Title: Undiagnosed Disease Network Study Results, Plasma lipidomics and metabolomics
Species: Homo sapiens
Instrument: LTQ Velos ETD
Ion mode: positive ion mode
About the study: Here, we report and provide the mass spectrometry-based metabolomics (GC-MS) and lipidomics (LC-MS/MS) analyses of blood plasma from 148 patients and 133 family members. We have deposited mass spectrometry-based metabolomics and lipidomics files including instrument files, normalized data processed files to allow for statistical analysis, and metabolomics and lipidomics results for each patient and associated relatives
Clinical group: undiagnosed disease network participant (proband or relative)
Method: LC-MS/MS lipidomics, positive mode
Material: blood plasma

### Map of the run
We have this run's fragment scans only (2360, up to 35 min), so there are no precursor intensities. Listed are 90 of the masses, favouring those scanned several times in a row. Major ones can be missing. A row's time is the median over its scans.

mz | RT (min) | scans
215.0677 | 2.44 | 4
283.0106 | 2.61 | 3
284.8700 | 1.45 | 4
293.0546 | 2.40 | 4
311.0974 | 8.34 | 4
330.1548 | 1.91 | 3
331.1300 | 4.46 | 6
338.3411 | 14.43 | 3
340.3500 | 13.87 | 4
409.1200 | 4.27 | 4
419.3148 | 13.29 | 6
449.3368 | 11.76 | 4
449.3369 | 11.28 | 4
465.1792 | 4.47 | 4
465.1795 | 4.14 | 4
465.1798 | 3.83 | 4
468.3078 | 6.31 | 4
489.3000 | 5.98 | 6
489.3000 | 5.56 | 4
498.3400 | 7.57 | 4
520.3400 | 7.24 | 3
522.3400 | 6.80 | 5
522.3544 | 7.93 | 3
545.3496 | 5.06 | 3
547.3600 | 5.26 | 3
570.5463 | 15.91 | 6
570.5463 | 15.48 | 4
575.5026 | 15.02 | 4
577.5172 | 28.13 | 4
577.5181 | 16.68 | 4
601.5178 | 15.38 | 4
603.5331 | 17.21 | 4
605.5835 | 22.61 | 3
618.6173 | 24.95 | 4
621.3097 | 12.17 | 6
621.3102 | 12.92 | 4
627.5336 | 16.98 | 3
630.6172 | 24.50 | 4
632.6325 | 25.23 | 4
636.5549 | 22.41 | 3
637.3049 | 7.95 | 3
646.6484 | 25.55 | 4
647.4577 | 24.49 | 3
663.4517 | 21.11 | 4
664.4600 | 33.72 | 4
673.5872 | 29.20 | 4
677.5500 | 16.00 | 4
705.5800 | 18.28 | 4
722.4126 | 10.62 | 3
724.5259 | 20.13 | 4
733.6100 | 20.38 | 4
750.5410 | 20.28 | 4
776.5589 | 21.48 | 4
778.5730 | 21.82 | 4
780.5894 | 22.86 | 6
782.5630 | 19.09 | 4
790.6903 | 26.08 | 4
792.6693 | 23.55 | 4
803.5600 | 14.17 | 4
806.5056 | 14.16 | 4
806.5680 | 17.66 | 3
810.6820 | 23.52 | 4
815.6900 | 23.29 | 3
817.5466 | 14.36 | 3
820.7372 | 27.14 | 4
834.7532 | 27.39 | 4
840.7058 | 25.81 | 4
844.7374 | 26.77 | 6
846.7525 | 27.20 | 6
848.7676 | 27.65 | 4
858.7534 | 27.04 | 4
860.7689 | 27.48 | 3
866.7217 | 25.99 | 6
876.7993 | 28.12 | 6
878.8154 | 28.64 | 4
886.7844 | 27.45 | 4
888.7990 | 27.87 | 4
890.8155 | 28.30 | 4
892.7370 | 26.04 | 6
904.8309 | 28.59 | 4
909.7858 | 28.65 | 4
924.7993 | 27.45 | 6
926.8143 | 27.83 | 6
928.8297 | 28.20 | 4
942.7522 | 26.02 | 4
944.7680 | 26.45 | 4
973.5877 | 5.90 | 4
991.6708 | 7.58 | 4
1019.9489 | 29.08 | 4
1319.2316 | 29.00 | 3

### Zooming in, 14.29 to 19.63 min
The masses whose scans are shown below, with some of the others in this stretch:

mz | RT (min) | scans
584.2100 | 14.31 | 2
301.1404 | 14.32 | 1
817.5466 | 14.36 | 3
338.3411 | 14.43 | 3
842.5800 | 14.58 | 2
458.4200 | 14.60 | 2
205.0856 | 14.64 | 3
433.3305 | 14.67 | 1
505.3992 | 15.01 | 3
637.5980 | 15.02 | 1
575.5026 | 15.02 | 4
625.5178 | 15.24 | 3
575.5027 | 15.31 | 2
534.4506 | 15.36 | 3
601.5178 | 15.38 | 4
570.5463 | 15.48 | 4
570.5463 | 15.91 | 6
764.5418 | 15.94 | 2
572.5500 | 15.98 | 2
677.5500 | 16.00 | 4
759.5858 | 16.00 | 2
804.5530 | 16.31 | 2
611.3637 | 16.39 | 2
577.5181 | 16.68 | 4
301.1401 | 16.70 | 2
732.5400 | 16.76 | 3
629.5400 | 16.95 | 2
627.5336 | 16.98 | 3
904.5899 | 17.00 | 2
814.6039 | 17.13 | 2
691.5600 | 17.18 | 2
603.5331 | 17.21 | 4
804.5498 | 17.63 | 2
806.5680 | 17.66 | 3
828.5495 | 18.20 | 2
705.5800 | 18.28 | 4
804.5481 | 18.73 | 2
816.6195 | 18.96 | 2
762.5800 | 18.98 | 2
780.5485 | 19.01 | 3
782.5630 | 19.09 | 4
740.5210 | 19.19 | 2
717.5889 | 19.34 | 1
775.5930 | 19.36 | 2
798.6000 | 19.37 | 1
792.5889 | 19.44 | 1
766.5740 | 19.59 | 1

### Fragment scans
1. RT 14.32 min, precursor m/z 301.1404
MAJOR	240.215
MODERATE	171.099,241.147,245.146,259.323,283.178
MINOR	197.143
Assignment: Ion formula probably C16H22NaO4+. This scan alone may not settle the call.

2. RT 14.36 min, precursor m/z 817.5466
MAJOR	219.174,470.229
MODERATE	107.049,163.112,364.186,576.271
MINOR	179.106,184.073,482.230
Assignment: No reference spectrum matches. No confident formula. By mass alone: 163.112 C11H15O+, 107.049 C7H7O+.

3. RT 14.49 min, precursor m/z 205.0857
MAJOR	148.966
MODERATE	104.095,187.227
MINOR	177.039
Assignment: Ion formula probably C12H13O3+. This scan alone may not settle the call. Much of the strong signal is not assigned to this ion.

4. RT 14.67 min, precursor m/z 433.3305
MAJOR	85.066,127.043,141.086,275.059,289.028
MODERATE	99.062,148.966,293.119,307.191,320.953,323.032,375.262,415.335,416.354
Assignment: Ion formula probably C27H45O4+. This scan alone may not settle the call. Much of the strong signal is not assigned to this ion.

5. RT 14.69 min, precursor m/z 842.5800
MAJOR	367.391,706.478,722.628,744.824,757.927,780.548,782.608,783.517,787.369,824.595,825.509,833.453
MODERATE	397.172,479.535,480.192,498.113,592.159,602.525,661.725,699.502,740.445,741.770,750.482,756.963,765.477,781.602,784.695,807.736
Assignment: Ion formula probably C50H76N5O6+. Another ion of the same compound would help confirm this.

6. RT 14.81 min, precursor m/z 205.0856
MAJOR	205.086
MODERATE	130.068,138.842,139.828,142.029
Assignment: Ion formula probably C12H13O3+.

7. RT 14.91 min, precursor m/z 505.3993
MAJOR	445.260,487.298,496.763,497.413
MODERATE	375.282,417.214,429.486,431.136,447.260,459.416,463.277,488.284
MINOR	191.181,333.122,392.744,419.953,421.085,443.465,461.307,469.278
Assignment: Ion formula probably C30H53N2O4+. This scan alone may not settle the call. Much of the strong signal is not assigned to this ion.

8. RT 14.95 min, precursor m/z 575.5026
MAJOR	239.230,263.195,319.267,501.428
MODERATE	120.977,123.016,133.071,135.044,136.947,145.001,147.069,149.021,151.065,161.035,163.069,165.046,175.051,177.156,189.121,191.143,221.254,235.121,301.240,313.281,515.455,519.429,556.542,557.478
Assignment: The ion is C37H67O4+. This scan alone may not settle the call. Much of the strong signal is not assigned to this ion.

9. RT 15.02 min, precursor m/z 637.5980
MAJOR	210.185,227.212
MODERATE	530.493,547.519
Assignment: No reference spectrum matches. Tentative formulas, best first: C38H77N4O3+ 0.10.

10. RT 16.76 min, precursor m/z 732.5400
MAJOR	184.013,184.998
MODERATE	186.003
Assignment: Ion formula probably C40H77NO8P+. The selected precursor is its M+2 isotope peak.

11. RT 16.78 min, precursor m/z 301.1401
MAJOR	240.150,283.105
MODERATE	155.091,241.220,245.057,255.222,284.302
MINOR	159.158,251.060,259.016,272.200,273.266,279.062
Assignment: Ion formula probably C16H22NaO4+.

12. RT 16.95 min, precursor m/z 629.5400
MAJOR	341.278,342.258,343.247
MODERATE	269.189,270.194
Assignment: Ion formula probably C41H71O4+. The selected precursor is its M+2 isotope peak.

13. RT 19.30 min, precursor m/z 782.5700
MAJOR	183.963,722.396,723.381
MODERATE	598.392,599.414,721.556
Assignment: Ion formula probably C44H81NO8P+. This scan alone may not settle the call. Much of the strong signal is not assigned to this ion.

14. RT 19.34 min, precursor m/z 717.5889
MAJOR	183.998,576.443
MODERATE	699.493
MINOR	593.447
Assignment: Ion formula probably C40H82N2O6P+. This scan alone may not settle the call. Much of the strong signal is not assigned to this ion.

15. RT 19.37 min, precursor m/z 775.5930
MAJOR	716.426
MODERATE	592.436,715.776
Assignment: Ion formula probably C42H84N2O8P+. This scan alone may not settle the call. Much of the strong signal is not assigned to this ion.

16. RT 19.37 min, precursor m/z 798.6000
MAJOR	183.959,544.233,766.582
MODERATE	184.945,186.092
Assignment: Ion formula probably C45H85NO8P+. This scan alone may not settle the call. Much of the strong signal is not assigned to this ion.

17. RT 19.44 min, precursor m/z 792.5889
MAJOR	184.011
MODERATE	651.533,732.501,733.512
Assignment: Ion formula probably C46H83NO7P+. This scan alone may not settle the call. Much of the strong signal is not assigned to this ion.

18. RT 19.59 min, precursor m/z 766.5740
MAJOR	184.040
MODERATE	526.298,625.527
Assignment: Ion formula probably C44H81NO7P+.
Peaks:
  184.040 C11H6NO2+

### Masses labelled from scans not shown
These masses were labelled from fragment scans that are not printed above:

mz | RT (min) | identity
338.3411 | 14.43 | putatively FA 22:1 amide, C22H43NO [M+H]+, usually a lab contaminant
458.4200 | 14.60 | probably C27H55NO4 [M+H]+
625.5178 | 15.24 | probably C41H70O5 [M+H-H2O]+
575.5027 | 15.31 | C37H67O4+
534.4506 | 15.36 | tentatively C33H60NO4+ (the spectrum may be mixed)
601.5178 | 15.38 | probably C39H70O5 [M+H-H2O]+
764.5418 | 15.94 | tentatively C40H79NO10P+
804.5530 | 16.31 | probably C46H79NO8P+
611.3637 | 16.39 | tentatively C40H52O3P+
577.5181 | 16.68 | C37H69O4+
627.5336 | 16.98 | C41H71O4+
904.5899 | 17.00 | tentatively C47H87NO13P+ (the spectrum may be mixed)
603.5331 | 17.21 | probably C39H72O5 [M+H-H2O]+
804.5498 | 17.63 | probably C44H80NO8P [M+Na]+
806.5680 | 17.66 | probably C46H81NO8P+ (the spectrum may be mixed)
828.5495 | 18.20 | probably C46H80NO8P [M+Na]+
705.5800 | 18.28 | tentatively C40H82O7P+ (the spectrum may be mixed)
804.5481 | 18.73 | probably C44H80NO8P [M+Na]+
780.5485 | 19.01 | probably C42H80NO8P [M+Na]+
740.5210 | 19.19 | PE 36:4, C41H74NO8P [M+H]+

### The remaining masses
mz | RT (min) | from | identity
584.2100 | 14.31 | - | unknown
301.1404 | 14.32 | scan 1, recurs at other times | tentatively C16H22NaO4+ (perhaps background, or a peak's tail)
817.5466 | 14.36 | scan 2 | unknown
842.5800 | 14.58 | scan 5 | tentatively C50H76N5O6+
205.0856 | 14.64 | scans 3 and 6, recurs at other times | tentatively C12H13O3+ (the spectrum may be mixed) (perhaps background, or a peak's tail)
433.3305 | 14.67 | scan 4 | tentatively C27H45O4+ (the spectrum may be mixed)
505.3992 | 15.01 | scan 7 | tentatively C30H53N2O4+ (the spectrum may be mixed)
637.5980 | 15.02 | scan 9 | unknown
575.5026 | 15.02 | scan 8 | probably C37H67O4+ (the spectrum may be mixed)
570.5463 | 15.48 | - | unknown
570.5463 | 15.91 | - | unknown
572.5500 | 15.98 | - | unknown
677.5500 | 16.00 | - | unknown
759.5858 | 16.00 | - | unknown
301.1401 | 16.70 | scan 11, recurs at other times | tentatively C16H22NaO4+ (perhaps background, or a peak's tail)
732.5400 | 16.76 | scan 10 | perhaps an isotope peak of C40H77NO8P+
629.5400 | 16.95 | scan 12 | perhaps an isotope peak of C41H71O4+
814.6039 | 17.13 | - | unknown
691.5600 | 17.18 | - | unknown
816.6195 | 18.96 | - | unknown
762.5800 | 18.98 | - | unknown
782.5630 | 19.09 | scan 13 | tentatively C44H81NO8P+ (the spectrum may be mixed)
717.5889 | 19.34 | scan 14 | tentatively C40H82N2O6P+ (the spectrum may be mixed)
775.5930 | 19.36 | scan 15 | tentatively C42H84N2O8P+ (the spectrum may be mixed)
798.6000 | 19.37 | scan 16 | tentatively C45H85NO8P+ (the spectrum may be mixed)
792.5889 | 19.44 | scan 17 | tentatively C46H83NO7P+ (the spectrum may be mixed)
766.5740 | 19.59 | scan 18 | tentatively C44H81NO7P+